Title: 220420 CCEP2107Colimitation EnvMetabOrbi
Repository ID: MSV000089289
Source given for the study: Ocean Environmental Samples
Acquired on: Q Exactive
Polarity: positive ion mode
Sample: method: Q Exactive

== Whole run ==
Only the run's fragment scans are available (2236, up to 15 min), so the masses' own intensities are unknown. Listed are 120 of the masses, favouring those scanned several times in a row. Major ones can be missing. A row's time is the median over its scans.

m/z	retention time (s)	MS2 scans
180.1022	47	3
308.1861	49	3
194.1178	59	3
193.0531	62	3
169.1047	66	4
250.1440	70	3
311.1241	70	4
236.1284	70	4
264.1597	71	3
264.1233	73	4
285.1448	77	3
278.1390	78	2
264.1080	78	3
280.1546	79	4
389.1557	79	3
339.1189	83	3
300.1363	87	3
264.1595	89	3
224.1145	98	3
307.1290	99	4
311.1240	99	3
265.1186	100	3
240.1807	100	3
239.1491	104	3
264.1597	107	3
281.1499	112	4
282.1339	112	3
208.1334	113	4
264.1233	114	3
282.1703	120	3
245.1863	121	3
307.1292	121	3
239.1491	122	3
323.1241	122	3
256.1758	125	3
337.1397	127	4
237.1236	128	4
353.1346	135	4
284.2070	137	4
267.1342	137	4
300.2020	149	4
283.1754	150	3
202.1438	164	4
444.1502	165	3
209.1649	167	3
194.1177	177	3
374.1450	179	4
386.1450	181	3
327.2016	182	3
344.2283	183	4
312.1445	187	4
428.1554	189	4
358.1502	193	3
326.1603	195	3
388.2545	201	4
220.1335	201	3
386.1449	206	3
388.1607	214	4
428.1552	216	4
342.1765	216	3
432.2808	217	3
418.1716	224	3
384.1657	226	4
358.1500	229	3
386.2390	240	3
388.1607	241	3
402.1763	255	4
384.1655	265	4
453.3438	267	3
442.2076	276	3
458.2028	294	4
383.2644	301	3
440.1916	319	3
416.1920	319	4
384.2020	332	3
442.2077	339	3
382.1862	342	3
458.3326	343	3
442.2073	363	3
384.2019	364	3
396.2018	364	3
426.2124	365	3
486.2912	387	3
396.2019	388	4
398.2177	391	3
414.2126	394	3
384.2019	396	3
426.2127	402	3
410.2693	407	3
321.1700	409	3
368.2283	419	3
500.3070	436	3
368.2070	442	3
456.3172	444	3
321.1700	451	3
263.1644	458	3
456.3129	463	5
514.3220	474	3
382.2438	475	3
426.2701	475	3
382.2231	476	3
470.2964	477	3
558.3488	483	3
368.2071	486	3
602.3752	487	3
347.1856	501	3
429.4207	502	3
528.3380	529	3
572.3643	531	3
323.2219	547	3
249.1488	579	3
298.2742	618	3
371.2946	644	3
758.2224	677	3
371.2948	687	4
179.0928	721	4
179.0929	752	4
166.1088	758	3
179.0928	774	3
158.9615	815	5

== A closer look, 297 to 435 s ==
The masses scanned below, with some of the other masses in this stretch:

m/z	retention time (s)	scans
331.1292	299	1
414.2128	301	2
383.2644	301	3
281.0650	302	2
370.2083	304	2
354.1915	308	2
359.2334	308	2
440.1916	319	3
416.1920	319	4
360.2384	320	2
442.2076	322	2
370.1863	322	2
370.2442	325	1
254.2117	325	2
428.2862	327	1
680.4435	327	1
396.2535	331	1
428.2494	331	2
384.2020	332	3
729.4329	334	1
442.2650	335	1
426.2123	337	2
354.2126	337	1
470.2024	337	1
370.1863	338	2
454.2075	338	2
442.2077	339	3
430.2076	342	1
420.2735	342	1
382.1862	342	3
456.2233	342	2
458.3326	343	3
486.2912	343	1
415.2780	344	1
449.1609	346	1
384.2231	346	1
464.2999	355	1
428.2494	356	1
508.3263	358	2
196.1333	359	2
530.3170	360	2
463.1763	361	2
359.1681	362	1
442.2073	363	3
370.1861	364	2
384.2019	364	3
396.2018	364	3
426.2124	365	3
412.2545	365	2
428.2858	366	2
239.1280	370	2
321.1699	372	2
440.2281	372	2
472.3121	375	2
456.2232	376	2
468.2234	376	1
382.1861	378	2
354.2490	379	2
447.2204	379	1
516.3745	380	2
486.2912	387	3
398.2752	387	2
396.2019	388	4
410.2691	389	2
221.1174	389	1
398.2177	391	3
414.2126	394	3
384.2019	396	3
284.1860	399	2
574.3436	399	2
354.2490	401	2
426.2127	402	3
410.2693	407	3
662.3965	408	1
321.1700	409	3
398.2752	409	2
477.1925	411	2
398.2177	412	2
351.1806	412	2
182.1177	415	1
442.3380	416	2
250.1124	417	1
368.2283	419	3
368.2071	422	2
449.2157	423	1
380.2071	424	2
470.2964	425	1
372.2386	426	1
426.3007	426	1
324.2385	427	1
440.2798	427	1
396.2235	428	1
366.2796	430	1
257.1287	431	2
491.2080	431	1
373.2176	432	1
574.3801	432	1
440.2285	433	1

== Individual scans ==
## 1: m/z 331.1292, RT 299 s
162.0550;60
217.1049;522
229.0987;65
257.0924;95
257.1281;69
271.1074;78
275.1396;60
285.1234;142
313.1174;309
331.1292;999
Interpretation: Composition C17H19N2O5+; not identified further. A better scan would help confirm this.

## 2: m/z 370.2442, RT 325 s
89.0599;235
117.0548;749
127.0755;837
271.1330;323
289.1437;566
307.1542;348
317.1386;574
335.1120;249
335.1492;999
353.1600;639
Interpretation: Composition C16H36NO8+; not identified further. A better scan would help confirm this. Much of the strong signal is not assigned to this ion.

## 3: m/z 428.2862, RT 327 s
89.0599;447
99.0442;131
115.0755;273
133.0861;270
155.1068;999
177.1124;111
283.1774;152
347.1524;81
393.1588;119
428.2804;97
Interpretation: Ion C19H42NO9+, likely [M+NH4]+ of C19H38O9; structure open.
Peak assignments: 177.1124 = C8H17O4+; 155.1068 = C9H15O2+; 133.0861 = C6H13O3+; 115.0755 = C6H11O2+; 99.0442 = C5H7O2+; 89.0599 = C4H9O2+

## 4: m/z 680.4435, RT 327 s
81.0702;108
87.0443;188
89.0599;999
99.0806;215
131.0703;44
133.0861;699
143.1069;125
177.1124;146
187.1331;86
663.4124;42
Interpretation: [M+NH4]+ of C30H62O15; a weak lead is OCCOCCOCCOCCOCCOCCOCCCCOCCOCCOCCOCCOCCOCCOCCO or something close to it. Likely class: Organooxygen compounds.
Peak assignments: 187.1331 = C10H19O3+; 177.1124 = C8H17O4+; 143.1069 = C8H15O2+; 133.0861 = C6H13O3+; 131.0703 = C6H11O3+; 99.0806 = C6H11O+; 89.0599 = C4H9O2+; 87.0443 = C4H7O2+; 81.0702 = C6H9+

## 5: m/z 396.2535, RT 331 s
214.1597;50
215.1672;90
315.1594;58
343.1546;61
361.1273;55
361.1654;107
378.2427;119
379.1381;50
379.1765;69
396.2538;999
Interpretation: Composition C25H34NO3+; not identified further. A better scan would help confirm this.
Peak assignments: 396.2538 = C25H34NO3+ precursor; 378.2427 = C25H32NO2+ (loss of H2O); 215.1672 = C15H21N+•; 214.1597 = C15H20N+

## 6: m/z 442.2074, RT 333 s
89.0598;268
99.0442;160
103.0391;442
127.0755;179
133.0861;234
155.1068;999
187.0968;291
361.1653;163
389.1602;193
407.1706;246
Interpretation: Ion C21H32NO9+, likely [M+NH4]+ of C21H28O9; structure open.
Peak assignments: 407.1706 = C21H27O8+ (loss of H2O + NH3); 389.1602 = C21H25O7+ (loss of 2 H2O + NH3); 361.1653 = C20H25O6+; 187.0968 = C9H15O4+; 155.1068 = C9H15O2+; 133.0861 = C6H13O3+; 127.0755 = C7H11O2+; 103.0391 = C4H7O3+; 99.0442 = C5H7O2+; 89.0598 = C4H9O2+

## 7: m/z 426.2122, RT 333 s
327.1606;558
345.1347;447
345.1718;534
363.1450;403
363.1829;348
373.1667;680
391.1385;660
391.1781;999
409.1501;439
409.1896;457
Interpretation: Ion C21H32NO8+, likely [M+NH4]+ of C21H28O8; structure open.

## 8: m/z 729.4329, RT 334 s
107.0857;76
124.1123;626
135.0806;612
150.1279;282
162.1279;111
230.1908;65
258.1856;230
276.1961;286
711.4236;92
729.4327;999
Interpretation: Tentative composition C40H61N2O10+.
Peak assignments: 729.4327 = C40H61N2O10+ precursor; 711.4236 = C40H59N2O9+ (loss of H2O); 276.1961 = C17H26NO2+; 258.1856 = C17H24NO+; 230.1908 = C16H24N+; 162.1279 = C11H16N+; 150.1279 = C10H16N+; 135.0806 = C9H11O+; 124.1123 = C8H14N+; 107.0857 = C8H11+

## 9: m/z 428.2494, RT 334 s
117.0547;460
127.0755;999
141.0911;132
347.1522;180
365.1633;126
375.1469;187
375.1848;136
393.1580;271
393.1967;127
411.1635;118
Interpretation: Ion C18H38NO10+, likely [M+NH4]+ of C18H34O10; structure open. A better scan would help confirm this.
Peak assignments: 141.0911 = C8H13O2+; 127.0755 = C7H11O2+; 117.0547 = C5H9O3+

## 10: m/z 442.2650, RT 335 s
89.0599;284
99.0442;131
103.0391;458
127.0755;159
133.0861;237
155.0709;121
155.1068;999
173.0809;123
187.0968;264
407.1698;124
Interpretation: Ion C19H40NO10+, likely [M+NH4]+ of C19H36O10; structure open.
Peak assignments: 187.0968 = C9H15O4+; 173.0809 = C8H13O4+; 155.1068 = C9H15O2+; 155.0709 = C8H11O3+; 133.0861 = C6H13O3+; 127.0755 = C7H11O2+; 103.0391 = C4H7O3+; 99.0442 = C5H7O2+; 89.0599 = C4H9O2+

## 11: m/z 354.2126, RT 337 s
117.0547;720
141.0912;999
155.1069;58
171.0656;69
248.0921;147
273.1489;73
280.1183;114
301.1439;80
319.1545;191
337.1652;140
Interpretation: Ion C15H32NO8+, likely [M+NH4]+ of C15H28O8; structure open.
Peak assignments: 171.0656 = C8H11O4+; 155.1069 = C9H15O2+; 141.0912 = C8H13O2+; 117.0547 = C5H9O3+

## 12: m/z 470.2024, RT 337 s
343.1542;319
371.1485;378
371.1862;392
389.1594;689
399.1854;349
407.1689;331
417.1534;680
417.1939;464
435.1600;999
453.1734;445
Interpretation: Ion C22H32NO10+, likely [M+NH4]+ of C22H28O10; structure open.
Peak assignments: 389.1594 = C21H25O7+; 371.1485 = C21H23O6+; 343.1542 = C20H23O5+

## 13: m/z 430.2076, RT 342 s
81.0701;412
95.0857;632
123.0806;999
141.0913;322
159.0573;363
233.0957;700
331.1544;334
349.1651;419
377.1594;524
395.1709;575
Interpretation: Composition C20H32NO9+; not identified further.
Peak assignments: 395.1709 = C20H27O8+ (loss of H2O + NH3); 377.1594 = C20H25O7+ (loss of 2 H2O + NH3); 349.1651 = C19H25O6+; 331.1544 = C19H23O5+; 233.0957 = C17H13O+; 141.0913 = C8H13O2+; 123.0806 = C8H11O+; 95.0857 = C7H11+; 81.0701 = C6H9+

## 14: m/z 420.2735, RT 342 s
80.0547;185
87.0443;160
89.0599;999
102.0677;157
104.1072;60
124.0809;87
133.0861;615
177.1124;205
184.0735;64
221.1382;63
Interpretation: Low-mass fragments fit 133.0861 C6H13O3+, 104.1072 C5H14NO+, 89.0599 C4H9O2+, 87.0443 C4H7O2+.

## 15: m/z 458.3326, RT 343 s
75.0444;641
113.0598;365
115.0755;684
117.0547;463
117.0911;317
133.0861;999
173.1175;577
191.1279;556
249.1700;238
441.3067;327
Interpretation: Ion C21H48NO9+, likely [M+NH4]+ of C21H44O9; structure open.
Peak assignments: 441.3067 = C21H45O9+ (loss of NH3); 249.1700 = C12H25O5+; 191.1279 = C9H19O4+; 173.1175 = C9H17O3+; 133.0861 = C6H13O3+; 117.0911 = C6H13O2+; 117.0547 = C5H9O3+; 115.0755 = C6H11O2+; 113.0598 = C6H9O2+; 75.0444 = C3H7O2+

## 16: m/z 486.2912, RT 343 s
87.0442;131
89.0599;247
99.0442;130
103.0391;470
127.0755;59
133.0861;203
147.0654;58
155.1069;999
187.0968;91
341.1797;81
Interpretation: Ion C21H44NO11+, likely [M+NH4]+ of C21H40O11; structure open.
Peak assignments: 187.0968 = C9H15O4+; 155.1069 = C9H15O2+; 147.0654 = C6H11O4+; 133.0861 = C6H13O3+; 127.0755 = C7H11O2+; 103.0391 = C4H7O3+; 99.0442 = C5H7O2+; 89.0599 = C4H9O2+; 87.0442 = C4H7O2+

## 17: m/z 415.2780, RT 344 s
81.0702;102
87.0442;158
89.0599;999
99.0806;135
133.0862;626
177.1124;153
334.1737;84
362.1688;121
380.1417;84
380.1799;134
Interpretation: Low-mass fragments fit 133.0862 C6H13O3+, 99.0806 C6H11O+, 89.0599 C4H9O2+, 87.0442 C4H7O2+, 81.0702 C6H9+.

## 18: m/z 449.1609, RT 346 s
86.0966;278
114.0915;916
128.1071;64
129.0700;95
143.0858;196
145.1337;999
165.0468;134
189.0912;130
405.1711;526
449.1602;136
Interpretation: Tentative composition C20H31Cl2N2O5+.
Peak assignments: 449.1602 = C20H31Cl2N2O5+ precursor; 405.1711 = C19H31Cl2N2O3+ (loss of CO2); 189.0912 = C12H13O2+; 165.0468 = C10H10Cl+; 145.1337 = C7H17N2O+; 143.0858 = C11H11+; 129.0700 = C10H9+; 128.1071 = C7H14NO+; 114.0915 = C6H12NO+; 86.0966 = C5H12N+

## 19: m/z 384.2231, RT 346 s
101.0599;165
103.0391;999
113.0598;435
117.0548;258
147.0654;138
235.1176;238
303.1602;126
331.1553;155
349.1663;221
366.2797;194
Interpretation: [M+NH4]+ of C16H30O9; a weak lead is CC(C)(C)OC(=O)COCCOCCOCCOCCOCC(=O)O or something close to it.
Ranked candidates for C16H30O9 [M+NH4]+: CC(C)(C)OC(=O)COCCOCCOCCOCCOCC(=O)O (16%); other (84%)
Peak assignments: 235.1176 = C10H19O6+; 147.0654 = C6H11O4+; 117.0548 = C5H9O3+; 113.0598 = C6H9O2+; 103.0391 = C4H7O3+; 101.0599 = C5H9O2+

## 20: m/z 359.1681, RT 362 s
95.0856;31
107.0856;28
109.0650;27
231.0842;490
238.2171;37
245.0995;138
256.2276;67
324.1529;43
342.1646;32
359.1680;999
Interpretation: Ion C15H28NaO8+, likely [M+Na]+ of C15H28O8; structure open. This ion alone may not settle the call.
Peak assignments: 359.1680 = C15H28NaO8+ precursor; 245.0995 = C9H18NaO6+; 231.0842 = C8H16NaO6+; 109.0650 = C7H9O+; 107.0856 = C8H11+; 95.0856 = C7H11+

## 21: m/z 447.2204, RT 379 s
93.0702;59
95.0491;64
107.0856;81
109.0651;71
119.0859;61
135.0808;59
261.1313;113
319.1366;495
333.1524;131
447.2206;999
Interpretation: Tentative composition C19H36NaO10+. This ion alone may not settle the call.
Peak assignments: 447.2206 = C19H36NaO10+ precursor; 333.1524 = C13H26NaO8+; 319.1366 = C12H24NaO8+; 261.1313 = C10H22NaO6+; 135.0808 = C9H11O+; 119.0859 = C9H11+; 109.0651 = C7H9O+; 107.0856 = C8H11+; 95.0491 = C6H7O+; 93.0702 = C7H9+

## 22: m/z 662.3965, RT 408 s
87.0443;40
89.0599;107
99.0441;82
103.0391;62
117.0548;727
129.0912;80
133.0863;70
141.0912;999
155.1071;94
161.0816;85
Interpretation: Ion C29H60NO15+, likely [M+NH4]+ of C29H56O15; structure open. Likely class: Carboxylic acids and derivatives.
Ranked candidates for C29H56O15 [M+NH4]+: COC(=O)COCCOCCOCCOCCOCCOCCOCCOCCOCCOCCOCC(=O)OC(C)(C)C (18%); CC(C)(C)OC(=O)COCCOCCOCCOCCOCCOCCOCCOCCOCCOCCOCCC(=O)O (4%); C=COCCOCCOCCOCCOCCOCCOCCOCCOCCOCCOCCOCCOCC(=O)OC (4%); other (74%)
Peak assignments: 161.0816 = C7H13O4+; 155.1071 = C9H15O2+; 141.0912 = C8H13O2+; 133.0863 = C6H13O3+; 129.0912 = C7H13O2+; 117.0548 = C5H9O3+; 103.0391 = C4H7O3+; 99.0441 = C5H7O2+; 89.0599 = C4H9O2+

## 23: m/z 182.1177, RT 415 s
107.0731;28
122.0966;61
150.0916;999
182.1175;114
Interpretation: Ion C10H16NO2+, likely [M+H]+ of C10H15NO2; structure open.
Peak assignments: 182.1175 = C10H16NO2+ precursor; 150.0916 = C9H12NO+ (loss of CH4O); 122.0966 = C8H12N+ (loss of C2H4O2)

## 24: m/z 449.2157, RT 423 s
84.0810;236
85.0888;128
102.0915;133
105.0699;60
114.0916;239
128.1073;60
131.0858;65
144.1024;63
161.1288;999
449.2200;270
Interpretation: Low-mass fragments fit 161.1288 C7H17N2O2+, 144.1024 C7H14NO2+, 131.0858 C10H11+, 128.1073 C7H14NO+, 114.0916 C6H12NO+, 105.0699 C8H9+, 102.0915 C5H12NO+, 84.0810 C5H10N+. Ranked ion formulas (unconfirmed): C20H29N6O6+ 0.11.

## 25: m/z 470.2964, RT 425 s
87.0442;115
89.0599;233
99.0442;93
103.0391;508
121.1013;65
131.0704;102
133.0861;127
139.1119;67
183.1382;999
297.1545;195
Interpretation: Ion C21H44NO10+, likely [M+NH4]+ of C21H40O10; structure open.
Peak assignments: 297.1545 = C12H25O8+; 183.1382 = C11H19O2+; 139.1119 = C9H15O+; 133.0861 = C6H13O3+; 131.0704 = C6H11O3+; 121.1013 = C9H13+; 103.0391 = C4H7O3+; 99.0442 = C5H7O2+; 89.0599 = C4H9O2+; 87.0442 = C4H7O2+

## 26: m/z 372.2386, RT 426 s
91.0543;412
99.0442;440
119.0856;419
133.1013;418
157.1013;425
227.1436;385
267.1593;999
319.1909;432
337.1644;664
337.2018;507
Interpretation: Ion C19H34NO6+, likely [M+NH4]+ of C19H30O6; structure open.
Peak assignments: 337.2018 = C19H29O5+ (loss of H2O + NH3); 319.1909 = C19H27O4+ (loss of 2 H2O + NH3); 267.1593 = C15H23O4+; 227.1436 = C16H19O+; 157.1013 = C12H13+; 133.1013 = C10H13+; 119.0856 = C9H11+; 99.0442 = C5H7O2+; 91.0543 = C7H7+

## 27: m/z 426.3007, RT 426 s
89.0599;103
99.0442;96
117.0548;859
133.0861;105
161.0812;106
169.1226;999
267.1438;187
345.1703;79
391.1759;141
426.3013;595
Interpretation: Low-mass fragments fit 169.1226 C10H17O2+, 161.0812 C7H13O4+, 133.0861 C6H13O3+, 117.0548 C5H9O3+, 99.0442 C5H7O2+, 89.0599 C4H9O2+.

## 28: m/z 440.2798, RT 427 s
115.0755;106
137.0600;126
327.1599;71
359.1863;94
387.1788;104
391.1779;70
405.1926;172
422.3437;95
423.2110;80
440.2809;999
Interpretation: Tentative composition C27H38NO4+. A better scan would help confirm this.
Peak assignments: 440.2809 = C27H38NO4+ precursor; 327.1599 = C20H23O4+; 137.0600 = C8H9O2+; 115.0755 = C6H11O2+

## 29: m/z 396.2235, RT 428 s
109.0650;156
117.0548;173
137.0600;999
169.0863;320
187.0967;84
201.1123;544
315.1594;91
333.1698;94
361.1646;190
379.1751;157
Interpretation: Ion C17H34NO9+, likely [M+NH4]+ of C17H30O9; structure open.
Peak assignments: 201.1123 = C10H17O4+; 187.0967 = C9H15O4+; 169.0863 = C9H13O3+; 137.0600 = C8H9O2+; 117.0548 = C5H9O3+; 109.0650 = C7H9O+

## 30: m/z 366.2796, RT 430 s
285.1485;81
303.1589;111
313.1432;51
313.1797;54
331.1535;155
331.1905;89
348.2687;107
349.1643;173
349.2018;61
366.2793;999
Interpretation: Neutral losses: H2O to 348.2687.

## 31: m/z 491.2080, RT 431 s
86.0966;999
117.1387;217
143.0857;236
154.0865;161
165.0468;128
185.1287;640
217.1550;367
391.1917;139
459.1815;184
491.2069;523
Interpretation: Tentative composition C23H37Cl2N2O5+.
Peak assignments: 491.2069 = C23H37Cl2N2O5+ precursor; 459.1815 = C22H33Cl2N2O4+ (loss of CH4O); 391.1917 = C19H33Cl2N2O2+; 217.1550 = C10H21N2O3+; 185.1287 = C9H17N2O2+; 165.0468 = C10H10Cl+; 154.0865 = C8H12NO2+; 143.0857 = C11H11+; 117.1387 = C6H17N2+; 86.0966 = C5H12N+

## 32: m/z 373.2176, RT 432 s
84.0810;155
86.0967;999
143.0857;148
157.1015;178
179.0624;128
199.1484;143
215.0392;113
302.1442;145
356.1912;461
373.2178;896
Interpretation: Neutral losses: NH3 to 356.1912. Low-mass fragments fit 157.1015 C12H13+, 143.0857 C11H11+, 86.0967 C5H12N+, 84.0810 C5H10N+.

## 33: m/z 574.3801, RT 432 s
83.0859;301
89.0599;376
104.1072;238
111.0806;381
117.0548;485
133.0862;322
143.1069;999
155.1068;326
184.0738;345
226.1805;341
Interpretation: Low-mass fragments fit 155.1068 C9H15O2+, 143.1069 C8H15O2+, 133.0862 C6H13O3+, 117.0548 C5H9O3+, 111.0806 C7H11O+, 104.1072 C5H14NO+, 89.0599 C4H9O2+, 83.0859 C6H11+. Ranked ion formulas (unconfirmed): C26H56NO12+ 0.48.

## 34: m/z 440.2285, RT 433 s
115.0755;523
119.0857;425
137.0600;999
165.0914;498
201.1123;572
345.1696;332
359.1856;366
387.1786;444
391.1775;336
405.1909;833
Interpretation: Ion C22H34NO8+, likely [M+NH4]+ of C22H30O8; structure open.
Peak assignments: 405.1909 = C22H29O7+ (loss of H2O + NH3); 359.1856 = C21H27O5+; 345.1696 = C20H25O5+; 201.1123 = C10H17O4+; 165.0914 = C10H13O2+; 137.0600 = C8H9O2+; 119.0857 = C9H11+; 115.0755 = C6H11O2+

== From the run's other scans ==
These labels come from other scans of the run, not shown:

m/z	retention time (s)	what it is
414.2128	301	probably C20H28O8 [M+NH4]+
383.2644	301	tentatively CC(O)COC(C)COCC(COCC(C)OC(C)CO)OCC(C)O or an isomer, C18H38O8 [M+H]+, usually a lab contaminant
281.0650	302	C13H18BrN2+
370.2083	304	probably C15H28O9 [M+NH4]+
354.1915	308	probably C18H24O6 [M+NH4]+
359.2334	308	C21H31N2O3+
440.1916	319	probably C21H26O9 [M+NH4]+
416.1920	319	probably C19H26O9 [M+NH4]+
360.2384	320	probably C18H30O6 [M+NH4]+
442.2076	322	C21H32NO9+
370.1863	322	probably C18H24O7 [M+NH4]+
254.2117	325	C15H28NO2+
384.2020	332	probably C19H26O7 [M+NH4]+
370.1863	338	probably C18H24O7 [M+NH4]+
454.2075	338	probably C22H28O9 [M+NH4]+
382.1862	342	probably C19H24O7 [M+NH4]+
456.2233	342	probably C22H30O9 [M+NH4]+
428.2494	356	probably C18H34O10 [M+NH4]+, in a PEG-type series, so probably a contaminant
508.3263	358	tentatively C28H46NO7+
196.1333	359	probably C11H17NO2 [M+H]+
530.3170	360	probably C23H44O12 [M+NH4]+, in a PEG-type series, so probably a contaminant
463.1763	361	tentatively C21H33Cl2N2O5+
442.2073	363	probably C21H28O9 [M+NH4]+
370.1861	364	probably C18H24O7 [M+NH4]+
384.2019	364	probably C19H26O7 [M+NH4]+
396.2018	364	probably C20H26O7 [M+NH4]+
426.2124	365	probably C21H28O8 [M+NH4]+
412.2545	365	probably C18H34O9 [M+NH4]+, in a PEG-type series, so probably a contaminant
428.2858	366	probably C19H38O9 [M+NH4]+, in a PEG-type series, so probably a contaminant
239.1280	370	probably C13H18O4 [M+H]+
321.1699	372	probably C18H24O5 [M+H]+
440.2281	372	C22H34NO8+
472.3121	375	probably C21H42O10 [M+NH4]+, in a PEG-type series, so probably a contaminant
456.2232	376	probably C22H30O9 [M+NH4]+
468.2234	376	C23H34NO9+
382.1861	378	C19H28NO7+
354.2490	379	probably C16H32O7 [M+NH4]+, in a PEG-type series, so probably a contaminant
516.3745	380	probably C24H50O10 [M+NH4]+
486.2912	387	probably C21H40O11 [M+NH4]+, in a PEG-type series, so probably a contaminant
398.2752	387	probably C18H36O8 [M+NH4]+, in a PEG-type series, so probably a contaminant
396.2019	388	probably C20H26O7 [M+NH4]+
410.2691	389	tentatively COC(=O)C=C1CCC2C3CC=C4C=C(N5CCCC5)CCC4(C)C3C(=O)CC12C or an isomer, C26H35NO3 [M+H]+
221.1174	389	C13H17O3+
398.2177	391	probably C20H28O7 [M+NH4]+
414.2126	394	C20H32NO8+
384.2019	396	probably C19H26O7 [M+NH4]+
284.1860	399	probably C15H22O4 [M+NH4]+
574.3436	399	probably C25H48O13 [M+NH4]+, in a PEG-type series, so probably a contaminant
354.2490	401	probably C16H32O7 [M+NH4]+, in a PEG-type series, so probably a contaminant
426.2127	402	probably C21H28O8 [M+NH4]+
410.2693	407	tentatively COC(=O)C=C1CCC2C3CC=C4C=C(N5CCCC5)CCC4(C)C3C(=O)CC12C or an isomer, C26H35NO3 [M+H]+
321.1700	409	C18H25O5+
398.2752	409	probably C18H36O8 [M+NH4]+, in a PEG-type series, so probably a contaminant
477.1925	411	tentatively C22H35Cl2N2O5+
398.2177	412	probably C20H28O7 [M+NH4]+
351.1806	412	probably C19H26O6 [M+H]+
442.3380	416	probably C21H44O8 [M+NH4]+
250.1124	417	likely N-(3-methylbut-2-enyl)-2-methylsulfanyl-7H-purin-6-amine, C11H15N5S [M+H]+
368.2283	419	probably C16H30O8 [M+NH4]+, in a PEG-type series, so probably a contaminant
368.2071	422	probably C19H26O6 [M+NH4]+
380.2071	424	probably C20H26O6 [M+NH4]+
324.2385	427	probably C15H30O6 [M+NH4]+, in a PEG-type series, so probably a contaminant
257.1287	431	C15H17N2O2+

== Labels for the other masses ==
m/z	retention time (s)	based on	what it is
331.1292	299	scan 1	probably C17H19N2O5+
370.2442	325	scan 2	probably C16H36NO8+ (the spectrum may be mixed), in a PEG-type series, so probably a contaminant
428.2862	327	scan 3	probably C19H38O9 [M+NH4]+, in a PEG-type series, so probably a contaminant
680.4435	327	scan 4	tentatively OCCOCCOCCOCCOCCOCCOCCCCOCCOCCOCCOCCOCCOCCOCCO or an isomer, C30H62O15 [M+NH4]+, usually a lab contaminant
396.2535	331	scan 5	probably C25H34NO3+
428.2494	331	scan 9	probably C18H34O10 [M+NH4]+, in a PEG-type series, so probably a contaminant
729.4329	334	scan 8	tentatively C40H61N2O10+
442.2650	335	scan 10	probably C19H36O10 [M+NH4]+, in a PEG-type series, so probably a contaminant
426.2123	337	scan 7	probably C21H28O8 [M+NH4]+
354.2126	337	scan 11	probably C15H28O8 [M+NH4]+
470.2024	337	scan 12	probably C22H28O10 [M+NH4]+
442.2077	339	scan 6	probably C21H28O9 [M+NH4]+
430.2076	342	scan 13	C20H32NO9+
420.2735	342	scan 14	unlabelled
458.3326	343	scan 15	probably C21H44O9 [M+NH4]+
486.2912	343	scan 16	probably C21H40O11 [M+NH4]+, in a PEG-type series, so probably a contaminant
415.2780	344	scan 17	unlabelled
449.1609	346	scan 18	tentatively C20H31Cl2N2O5+
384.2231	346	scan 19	tentatively CC(C)(C)OC(=O)COCCOCCOCCOCCOCC(=O)O or an isomer, C16H30O9 [M+NH4]+, usually a lab contaminant
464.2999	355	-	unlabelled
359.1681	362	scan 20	probably C15H28O8 [M+Na]+
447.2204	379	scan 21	tentatively C19H36NaO10+
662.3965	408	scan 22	probably C29H56O15 [M+NH4]+, in a PEG-type series, so probably a contaminant
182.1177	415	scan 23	probably C10H15NO2 [M+H]+
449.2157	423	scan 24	unlabelled
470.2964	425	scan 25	probably C21H40O10 [M+NH4]+, in a PEG-type series, so probably a contaminant
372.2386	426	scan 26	probably C19H30O6 [M+NH4]+
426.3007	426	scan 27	unlabelled
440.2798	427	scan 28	tentatively C27H38NO4+
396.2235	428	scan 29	probably C17H30O9 [M+NH4]+
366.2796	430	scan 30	unlabelled
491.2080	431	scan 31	tentatively C23H37Cl2N2O5+
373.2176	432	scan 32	unlabelled
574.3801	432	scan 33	unlabelled
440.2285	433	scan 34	probably C22H30O8 [M+NH4]+